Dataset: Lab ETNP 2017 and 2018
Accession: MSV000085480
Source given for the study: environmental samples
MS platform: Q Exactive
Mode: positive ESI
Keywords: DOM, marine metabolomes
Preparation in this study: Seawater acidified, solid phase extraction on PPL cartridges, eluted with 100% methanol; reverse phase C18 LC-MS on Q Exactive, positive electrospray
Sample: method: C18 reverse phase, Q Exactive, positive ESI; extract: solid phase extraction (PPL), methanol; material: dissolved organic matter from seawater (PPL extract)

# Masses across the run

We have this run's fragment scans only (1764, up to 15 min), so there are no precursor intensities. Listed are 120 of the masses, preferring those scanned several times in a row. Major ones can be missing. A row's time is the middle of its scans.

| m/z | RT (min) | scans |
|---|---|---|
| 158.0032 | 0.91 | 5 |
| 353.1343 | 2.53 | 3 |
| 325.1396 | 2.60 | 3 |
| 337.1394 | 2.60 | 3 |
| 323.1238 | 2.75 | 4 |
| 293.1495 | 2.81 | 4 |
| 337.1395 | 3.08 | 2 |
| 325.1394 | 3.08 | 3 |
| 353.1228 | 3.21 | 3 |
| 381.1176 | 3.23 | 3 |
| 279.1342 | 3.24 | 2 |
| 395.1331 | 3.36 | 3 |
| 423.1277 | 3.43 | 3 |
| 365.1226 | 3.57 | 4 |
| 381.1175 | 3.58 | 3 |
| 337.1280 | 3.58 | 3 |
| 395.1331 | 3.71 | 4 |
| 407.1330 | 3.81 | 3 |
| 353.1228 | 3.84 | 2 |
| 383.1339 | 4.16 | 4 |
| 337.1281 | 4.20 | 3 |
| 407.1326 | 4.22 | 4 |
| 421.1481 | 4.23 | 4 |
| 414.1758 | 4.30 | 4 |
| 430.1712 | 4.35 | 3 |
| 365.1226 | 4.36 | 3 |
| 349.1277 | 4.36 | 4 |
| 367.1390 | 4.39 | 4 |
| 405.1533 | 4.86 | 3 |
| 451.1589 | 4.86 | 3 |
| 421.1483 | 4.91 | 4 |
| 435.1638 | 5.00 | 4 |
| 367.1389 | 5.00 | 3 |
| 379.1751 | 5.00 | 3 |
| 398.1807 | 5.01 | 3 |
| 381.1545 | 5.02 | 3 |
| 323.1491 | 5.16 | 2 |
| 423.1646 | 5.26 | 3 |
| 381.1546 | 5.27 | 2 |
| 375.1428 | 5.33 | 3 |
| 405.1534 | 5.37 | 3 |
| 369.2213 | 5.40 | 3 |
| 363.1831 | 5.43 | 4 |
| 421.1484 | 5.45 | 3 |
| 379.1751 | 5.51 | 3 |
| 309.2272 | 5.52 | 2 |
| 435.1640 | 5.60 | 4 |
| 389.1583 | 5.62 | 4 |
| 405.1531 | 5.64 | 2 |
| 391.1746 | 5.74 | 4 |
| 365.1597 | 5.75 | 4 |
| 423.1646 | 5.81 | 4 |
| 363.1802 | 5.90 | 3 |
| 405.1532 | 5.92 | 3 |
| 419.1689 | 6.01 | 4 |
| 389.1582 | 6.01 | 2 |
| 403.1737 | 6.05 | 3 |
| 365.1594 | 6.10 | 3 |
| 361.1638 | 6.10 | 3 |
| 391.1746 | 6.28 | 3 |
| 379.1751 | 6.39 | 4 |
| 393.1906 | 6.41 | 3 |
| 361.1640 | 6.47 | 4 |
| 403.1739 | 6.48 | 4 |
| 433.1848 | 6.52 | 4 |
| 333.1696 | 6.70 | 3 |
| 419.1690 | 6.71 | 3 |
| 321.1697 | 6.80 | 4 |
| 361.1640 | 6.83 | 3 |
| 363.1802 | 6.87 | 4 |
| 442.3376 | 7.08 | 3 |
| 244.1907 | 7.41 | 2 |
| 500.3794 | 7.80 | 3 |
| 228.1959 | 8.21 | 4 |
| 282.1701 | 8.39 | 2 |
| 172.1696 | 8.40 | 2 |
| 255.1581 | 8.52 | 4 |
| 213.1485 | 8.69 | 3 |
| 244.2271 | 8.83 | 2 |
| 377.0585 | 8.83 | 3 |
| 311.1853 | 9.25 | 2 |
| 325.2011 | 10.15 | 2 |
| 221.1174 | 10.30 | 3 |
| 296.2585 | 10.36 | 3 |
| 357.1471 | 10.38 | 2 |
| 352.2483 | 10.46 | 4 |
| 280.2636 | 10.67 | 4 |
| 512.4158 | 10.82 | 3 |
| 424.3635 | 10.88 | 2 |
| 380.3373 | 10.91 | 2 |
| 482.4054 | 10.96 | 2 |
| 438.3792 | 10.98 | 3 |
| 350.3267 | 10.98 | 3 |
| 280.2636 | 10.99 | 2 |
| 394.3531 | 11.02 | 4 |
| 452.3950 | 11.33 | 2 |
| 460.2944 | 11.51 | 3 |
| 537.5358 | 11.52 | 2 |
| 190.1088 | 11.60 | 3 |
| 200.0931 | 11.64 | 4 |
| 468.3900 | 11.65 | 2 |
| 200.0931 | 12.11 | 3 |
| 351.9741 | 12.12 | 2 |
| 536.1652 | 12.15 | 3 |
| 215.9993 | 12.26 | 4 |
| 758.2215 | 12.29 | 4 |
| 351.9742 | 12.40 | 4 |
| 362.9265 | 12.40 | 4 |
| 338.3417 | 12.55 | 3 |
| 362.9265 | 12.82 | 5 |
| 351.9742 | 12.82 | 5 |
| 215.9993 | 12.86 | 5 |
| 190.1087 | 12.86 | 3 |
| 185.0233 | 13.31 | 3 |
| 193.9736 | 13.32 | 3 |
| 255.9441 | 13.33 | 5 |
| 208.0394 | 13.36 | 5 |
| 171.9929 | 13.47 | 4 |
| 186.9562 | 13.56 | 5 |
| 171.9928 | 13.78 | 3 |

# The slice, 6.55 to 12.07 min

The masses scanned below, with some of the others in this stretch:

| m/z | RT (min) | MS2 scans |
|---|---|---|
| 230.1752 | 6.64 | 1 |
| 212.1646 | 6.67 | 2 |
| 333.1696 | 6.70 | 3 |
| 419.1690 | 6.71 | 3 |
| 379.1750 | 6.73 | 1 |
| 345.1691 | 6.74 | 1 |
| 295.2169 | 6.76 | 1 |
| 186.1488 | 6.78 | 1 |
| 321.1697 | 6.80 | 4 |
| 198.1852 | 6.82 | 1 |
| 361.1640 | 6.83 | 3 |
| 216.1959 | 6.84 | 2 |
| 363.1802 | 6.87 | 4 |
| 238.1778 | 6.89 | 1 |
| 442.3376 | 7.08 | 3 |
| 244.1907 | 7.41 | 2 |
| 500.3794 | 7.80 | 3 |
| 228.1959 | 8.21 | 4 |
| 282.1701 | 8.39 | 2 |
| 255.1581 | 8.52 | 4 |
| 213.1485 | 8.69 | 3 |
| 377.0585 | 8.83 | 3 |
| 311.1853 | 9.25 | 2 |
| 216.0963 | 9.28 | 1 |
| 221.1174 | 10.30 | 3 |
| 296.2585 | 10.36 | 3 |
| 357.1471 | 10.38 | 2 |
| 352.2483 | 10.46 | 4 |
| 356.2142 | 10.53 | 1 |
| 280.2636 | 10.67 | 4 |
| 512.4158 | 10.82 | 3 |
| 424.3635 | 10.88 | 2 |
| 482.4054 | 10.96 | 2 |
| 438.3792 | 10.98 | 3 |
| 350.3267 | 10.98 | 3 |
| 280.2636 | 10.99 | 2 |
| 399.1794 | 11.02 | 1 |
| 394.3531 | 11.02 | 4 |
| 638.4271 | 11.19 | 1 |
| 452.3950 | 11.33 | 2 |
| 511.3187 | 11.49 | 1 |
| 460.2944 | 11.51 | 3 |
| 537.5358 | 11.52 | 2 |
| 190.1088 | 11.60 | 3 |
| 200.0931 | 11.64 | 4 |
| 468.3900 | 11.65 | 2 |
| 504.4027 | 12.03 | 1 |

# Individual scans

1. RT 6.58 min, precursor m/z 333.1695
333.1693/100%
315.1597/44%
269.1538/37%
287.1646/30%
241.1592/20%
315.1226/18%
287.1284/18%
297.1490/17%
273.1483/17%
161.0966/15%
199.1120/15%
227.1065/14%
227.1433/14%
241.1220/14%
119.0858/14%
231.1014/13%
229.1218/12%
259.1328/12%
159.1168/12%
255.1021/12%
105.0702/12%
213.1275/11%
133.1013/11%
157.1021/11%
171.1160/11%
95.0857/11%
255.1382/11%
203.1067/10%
The ion is C19H25O5+.
Peaks: 333.1693 C19H25O5+ precursor; 315.1597 C19H23O4+; 297.1490 C19H21O3+; 287.1646 C18H23O3+; 287.1284 C17H19O4+; 273.1483 C17H21O3+; 269.1538 C18H21O2+; 259.1328 C16H19O3+; 255.1382 C17H19O2+; 255.1021 C16H15O3+; 241.1592 C17H21O+; 241.1220 C16H17O2+; 231.1014 C14H15O3+; 229.1218 C15H17O2+; 227.1433 C16H19O+; 227.1065 C15H15O2+; 213.1275 C15H17O+; 203.1067 C13H15O2+; 199.1120 C14H15O+; 171.1160 C13H15+; 161.0966 C11H13O+; 159.1168 C12H15+; 157.1021 C12H13+; 133.1013 C10H13+; 119.0858 C9H11+; 105.0702 C8H9+; 95.0857 C7H11+

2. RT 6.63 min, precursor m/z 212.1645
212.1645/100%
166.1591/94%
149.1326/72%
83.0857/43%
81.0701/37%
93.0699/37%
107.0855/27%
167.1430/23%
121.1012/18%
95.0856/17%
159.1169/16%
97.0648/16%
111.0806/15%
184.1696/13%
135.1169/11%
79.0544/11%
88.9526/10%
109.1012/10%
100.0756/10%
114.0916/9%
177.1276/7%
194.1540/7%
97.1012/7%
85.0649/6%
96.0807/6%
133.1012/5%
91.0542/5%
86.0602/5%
The ion is C12H22NO2+.
Peaks: 212.1645 C12H22NO2+ precursor; 194.1540 C12H20NO+; 184.1696 C11H22NO+; 177.1276 C12H17O+; 167.1430 C11H19O+; 166.1591 C11H20N+; 159.1169 C12H15+; 149.1326 C11H17+; 135.1169 C10H15+; 133.1012 C10H13+; 121.1012 C9H13+; 114.0916 C6H12NO+; 111.0806 C7H11O+; 109.1012 C8H13+; 107.0855 C8H11+; 100.0756 C5H10NO+; 97.1012 C7H13+; 97.0648 C6H9O+; 96.0807 C6H10N+; 95.0856 C7H11+; 93.0699 C7H9+; 91.0542 C7H7+; 86.0602 C4H8NO+; 85.0649 C5H9O+; 83.0857 C6H11+; 81.0701 C6H9+; 79.0544 C6H7+

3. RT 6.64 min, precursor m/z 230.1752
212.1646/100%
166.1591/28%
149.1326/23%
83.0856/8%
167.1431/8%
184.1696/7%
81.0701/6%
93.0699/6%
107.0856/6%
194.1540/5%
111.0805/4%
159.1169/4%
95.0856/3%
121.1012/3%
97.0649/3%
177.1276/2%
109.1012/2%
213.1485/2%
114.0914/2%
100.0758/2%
C12H24NO3+; most likely C12H23NO3 as [M+H]+. No structure assigned.
Possible structures for C12H23NO3 [M+H]+ (probability): 12-amino-12-oxododecanoic acid, NC(=O)CCCCCCCCCCC(=O)O (in silico) 0.21; none of these 0.79
Peaks: 212.1646 C12H22NO2+; 194.1540 C12H20NO+; 184.1696 C11H22NO+; 167.1431 C11H19O+; 166.1591 C11H20N+; 149.1326 C11H17+; 107.0856 C8H11+; 93.0699 C7H9+; 83.0856 C6H11+; 81.0701 C6H9+

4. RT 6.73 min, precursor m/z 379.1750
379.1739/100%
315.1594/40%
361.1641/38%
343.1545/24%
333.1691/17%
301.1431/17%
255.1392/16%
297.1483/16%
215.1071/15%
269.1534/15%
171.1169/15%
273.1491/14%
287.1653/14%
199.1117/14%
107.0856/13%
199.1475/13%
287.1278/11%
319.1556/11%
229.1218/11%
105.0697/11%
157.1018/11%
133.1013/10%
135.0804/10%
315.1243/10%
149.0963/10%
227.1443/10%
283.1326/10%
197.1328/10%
C20H27O7+; most likely C20H26O7 as [M+H]+. No structure assigned.
Peaks: 379.1739 C20H27O7+ precursor; 361.1641 C20H25O6+; 343.1545 C20H23O5+; 333.1691 C19H25O5+; 315.1594 C19H23O4+; 301.1431 C18H21O4+; 297.1483 C19H21O3+; 287.1653 C18H23O3+; 287.1278 C17H19O4+; 283.1326 C18H19O3+; 273.1491 C17H21O3+; 269.1534 C18H21O2+; 229.1218 C15H17O2+; 215.1071 C14H15O2+; 199.1475 C15H19+; 199.1117 C14H15O+; 197.1328 C15H17+; 171.1169 C13H15+; 157.1018 C12H13+; 149.0963 C10H13O+; 135.0804 C9H11O+; 133.1013 C10H13+; 107.0856 C8H11+; 105.0697 C8H9+

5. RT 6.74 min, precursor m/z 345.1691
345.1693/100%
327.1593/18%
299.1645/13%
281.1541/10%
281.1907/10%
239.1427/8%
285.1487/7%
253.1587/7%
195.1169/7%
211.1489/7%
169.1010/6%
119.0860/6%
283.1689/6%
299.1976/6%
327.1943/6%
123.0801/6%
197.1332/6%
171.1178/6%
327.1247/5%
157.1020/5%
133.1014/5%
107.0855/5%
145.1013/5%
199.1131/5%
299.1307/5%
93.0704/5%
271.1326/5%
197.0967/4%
The ion is C20H25O5+.
Peaks: 345.1693 C20H25O5+ precursor; 327.1593 C20H23O4+; 299.1645 C19H23O3+; 285.1487 C18H21O3+; 283.1689 C19H23O2+; 281.1541 C19H21O2+; 271.1326 C17H19O3+; 253.1587 C18H21O+; 239.1427 C17H19O+; 211.1489 C16H19+; 197.1332 C15H17+; 197.0967 C14H13O+; 195.1169 C15H15+; 171.1178 C13H15+; 169.1010 C13H13+; 157.1020 C12H13+; 145.1013 C11H13+; 133.1014 C10H13+; 123.0801 C8H11O+; 119.0860 C9H11+; 107.0855 C8H11+; 93.0704 C7H9+

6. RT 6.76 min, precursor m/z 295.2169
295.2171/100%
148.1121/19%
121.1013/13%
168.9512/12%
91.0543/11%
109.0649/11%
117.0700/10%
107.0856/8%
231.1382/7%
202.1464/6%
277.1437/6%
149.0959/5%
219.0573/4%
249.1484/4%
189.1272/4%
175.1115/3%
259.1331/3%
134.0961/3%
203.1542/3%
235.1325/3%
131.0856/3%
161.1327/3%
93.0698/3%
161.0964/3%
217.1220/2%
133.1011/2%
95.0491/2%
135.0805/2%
The ion is C20H27N2+.
Peaks: 295.2171 C20H27N2+ precursor; 203.1542 C13H19N2+; 202.1464 C13H18N2+•; 161.1327 C12H17+; 148.1121 C10H14N+; 134.0961 C9H12N+; 133.1011 C10H13+; 131.0856 C10H11+; 121.1013 C9H13+; 117.0700 C9H9+; 107.0856 C8H11+; 93.0698 C7H9+; 91.0543 C7H7+

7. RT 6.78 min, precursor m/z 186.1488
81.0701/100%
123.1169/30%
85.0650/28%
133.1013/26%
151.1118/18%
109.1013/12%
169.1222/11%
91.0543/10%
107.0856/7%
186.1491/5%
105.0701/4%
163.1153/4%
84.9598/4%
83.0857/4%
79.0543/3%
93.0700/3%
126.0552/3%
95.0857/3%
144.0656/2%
The ion is C10H20NO2+.
Peaks: 186.1491 C10H20NO2+ precursor; 169.1222 C10H17O2+; 151.1118 C10H15O+; 133.1013 C10H13+; 123.1169 C9H15+; 109.1013 C8H13+; 107.0856 C8H11+; 105.0701 C8H9+; 91.0543 C7H7+; 85.0650 C5H9O+; 81.0701 C6H9+

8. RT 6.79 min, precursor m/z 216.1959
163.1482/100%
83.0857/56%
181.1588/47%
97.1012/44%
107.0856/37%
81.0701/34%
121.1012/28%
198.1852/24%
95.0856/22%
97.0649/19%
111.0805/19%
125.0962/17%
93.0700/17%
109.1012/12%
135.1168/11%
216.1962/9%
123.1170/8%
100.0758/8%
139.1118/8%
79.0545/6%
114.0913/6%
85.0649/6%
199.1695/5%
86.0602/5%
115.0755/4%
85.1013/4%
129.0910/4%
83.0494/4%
The ion is C12H26NO2+.
Peaks: 216.1962 C12H26NO2+ precursor; 199.1695 C12H23O2+; 198.1852 C12H24NO+; 181.1588 C12H21O+; 163.1482 C12H19+; 139.1118 C9H15O+; 135.1168 C10H15+; 123.1170 C9H15+; 121.1012 C9H13+; 115.0755 C6H11O2+; 114.0913 C6H12NO+; 111.0805 C7H11O+; 109.1012 C8H13+; 107.0856 C8H11+; 100.0758 C5H10NO+; 97.1012 C7H13+; 97.0649 C6H9O+; 95.0856 C7H11+; 93.0700 C7H9+; 86.0602 C4H8NO+; 85.1013 C6H13+; 85.0649 C5H9O+; 83.0857 C6H11+; 81.0701 C6H9+; 79.0545 C6H7+

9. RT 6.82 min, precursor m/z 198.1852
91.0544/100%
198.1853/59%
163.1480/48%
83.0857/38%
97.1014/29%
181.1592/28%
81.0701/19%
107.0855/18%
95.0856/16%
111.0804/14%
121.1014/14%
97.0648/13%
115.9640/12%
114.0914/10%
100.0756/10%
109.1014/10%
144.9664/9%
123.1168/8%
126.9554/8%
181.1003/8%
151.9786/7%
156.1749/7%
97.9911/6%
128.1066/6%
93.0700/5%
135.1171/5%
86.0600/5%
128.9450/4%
The ion is C12H24NO+.
Peaks: 198.1853 C12H24NO+ precursor; 181.1592 C12H21O+; 163.1480 C12H19+; 156.1749 C10H22N+; 135.1171 C10H15+; 128.1066 C7H14NO+; 123.1168 C9H15+; 121.1014 C9H13+; 114.0914 C6H12NO+; 111.0804 C7H11O+; 109.1014 C8H13+; 107.0855 C8H11+; 100.0756 C5H10NO+; 97.1014 C7H13+; 97.0648 C6H9O+; 95.0856 C7H11+; 93.0700 C7H9+; 91.0544 C7H7+; 86.0600 C4H8NO+; 83.0857 C6H11+; 81.0701 C6H9+

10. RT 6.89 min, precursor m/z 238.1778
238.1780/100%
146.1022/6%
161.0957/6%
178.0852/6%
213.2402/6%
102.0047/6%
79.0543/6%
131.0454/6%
The ion is C12H25NNaO2+. Another ion of the same compound would help confirm this.

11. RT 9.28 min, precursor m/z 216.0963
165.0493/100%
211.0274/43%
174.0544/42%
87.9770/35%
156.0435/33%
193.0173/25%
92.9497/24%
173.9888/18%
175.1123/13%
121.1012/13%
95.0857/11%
No formula scored well. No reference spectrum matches.

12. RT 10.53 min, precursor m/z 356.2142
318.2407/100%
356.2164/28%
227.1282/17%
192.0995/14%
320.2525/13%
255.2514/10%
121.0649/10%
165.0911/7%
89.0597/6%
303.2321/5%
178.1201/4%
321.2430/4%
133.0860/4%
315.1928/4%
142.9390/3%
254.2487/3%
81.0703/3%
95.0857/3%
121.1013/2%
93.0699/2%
Small ions: 121.0649 C8H9O+, 89.0597 C4H9O2+. No formula scored well. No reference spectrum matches.

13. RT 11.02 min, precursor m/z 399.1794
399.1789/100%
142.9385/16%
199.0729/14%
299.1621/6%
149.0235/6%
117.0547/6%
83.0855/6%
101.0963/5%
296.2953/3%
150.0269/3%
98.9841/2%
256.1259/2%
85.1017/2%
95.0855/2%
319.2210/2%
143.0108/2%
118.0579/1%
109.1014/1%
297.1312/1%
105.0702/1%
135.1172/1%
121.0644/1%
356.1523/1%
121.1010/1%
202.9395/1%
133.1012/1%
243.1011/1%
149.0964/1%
Best ion formula, uncertain: C21H28NaO6+.
Peaks: 399.1789 C21H28NaO6+ precursor; 299.1621 C17H24NaO3+; 297.1312 C13H22NaO6+; 256.1259 C20H16+•; 243.1011 C15H15O3+; 199.0729 C11H12NaO2+; 149.0964 C10H13O+; 149.0235 C8H5O3+; 143.0108 C7H4NaO2+; 135.1172 C10H15+; 133.1012 C10H13+; 121.1010 C9H13+; 121.0644 C8H9O+; 117.0547 C5H9O3+; 109.1014 C8H13+; 105.0702 C8H9+; 101.0963 C6H13O+; 95.0855 C7H11+; 85.1017 C6H13+; 83.0855 C6H11+

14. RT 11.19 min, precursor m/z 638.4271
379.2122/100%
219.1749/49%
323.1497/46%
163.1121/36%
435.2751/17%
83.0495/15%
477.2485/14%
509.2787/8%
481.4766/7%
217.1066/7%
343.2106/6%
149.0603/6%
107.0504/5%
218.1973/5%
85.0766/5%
C35H60NO9+; most likely C35H56O9 as [M+NH4]+. No structure assigned.
Peaks: 435.2751 C25H39O6+; 379.2122 C21H31O6+; 343.2106 C18H31O6+; 323.1497 C17H23O6+; 219.1749 C15H23O+; 217.1066 C10H17O5+; 163.1121 C11H15O+; 149.0603 C9H9O2+; 83.0495 C5H7O+

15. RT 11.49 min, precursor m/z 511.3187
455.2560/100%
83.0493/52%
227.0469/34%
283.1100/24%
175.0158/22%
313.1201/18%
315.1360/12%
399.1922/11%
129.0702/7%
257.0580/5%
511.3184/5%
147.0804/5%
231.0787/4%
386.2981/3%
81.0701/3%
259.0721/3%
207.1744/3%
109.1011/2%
Best ion formula, uncertain: C28H48O6P+. Another ion of the same compound would help confirm this.
Peaks: 511.3184 C28H48O6P+ precursor; 455.2560 C24H40O6P+; 399.1922 C20H32O6P+; 315.1360 C15H24O5P+; 313.1201 C15H22O5P+; 283.1100 C14H20O4P+; 257.0580 C11H14O5P+; 231.0787 C10H16O4P+; 227.0469 C10H12O4P+; 175.0158 C6H8O4P+; 147.0804 C10H11O+; 129.0702 C10H9+; 83.0493 C5H7O+

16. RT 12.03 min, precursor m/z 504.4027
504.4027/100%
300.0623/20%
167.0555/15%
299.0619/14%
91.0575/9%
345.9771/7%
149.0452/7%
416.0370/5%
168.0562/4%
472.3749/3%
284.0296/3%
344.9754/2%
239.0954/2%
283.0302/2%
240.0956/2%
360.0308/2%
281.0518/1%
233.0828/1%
Reads as siloxane background ion.

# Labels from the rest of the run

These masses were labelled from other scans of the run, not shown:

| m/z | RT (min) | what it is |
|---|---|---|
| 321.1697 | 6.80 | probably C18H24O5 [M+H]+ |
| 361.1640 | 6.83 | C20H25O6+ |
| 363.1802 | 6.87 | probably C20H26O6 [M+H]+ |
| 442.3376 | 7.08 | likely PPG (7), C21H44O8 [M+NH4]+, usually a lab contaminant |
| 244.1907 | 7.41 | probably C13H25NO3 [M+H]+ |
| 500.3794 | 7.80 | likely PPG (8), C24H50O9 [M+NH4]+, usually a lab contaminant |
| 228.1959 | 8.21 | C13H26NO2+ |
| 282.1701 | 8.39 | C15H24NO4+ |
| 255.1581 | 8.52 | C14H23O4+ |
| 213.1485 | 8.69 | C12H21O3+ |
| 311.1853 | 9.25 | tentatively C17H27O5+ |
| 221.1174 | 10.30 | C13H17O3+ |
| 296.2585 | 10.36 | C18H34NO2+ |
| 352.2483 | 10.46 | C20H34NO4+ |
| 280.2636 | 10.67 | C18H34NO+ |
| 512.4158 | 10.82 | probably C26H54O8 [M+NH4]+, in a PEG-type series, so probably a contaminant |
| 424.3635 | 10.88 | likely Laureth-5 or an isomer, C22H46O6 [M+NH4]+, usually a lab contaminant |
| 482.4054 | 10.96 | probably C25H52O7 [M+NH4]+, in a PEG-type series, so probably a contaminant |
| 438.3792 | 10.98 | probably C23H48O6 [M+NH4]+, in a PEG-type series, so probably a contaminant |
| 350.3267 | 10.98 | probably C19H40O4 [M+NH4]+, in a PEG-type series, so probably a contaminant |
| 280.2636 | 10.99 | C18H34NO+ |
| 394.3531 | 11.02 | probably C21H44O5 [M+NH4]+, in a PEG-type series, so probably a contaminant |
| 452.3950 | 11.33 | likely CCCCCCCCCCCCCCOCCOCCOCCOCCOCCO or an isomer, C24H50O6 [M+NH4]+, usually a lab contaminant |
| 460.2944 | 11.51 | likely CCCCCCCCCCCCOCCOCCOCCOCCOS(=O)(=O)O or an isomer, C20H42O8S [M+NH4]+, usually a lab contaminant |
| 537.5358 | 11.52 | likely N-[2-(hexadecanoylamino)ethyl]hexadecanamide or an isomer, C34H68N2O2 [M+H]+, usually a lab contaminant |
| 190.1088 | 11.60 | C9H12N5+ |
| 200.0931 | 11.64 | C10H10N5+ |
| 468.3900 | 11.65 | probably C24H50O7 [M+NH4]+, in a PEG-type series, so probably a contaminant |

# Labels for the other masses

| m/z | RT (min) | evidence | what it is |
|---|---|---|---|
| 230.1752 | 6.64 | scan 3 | probably C12H23NO3 [M+H]+ |
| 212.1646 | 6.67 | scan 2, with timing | probably [M+H-H2O]+ of the molecule that gives 230.1752 (C12H23NO3) |
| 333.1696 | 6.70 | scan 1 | C19H25O5+ |
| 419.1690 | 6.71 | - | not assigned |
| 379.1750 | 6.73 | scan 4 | probably C20H26O7 [M+H]+ |
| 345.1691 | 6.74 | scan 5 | C20H25O5+ |
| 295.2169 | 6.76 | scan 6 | C20H27N2+ |
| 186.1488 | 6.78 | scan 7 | C10H20NO2+ |
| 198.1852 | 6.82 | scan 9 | C12H24NO+ |
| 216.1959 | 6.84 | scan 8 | C12H26NO2+ |
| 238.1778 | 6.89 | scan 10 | probably C12H25NNaO2+ |
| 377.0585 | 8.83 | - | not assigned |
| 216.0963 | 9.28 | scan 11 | not assigned |
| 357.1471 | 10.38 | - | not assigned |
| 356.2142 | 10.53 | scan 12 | not assigned |
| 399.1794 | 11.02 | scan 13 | tentatively C21H28NaO6+ |
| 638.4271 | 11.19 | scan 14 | probably C35H56O9 [M+NH4]+ |
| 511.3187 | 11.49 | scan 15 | tentatively C28H48O6P+ |
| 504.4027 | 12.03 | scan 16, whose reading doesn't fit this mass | not assigned |

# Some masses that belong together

- At 6.64 min, 2 masses probably come from one molecule, C12H23NO3: 230.1752 [M+H]+ and 212.1646 [M+H-H2O]+.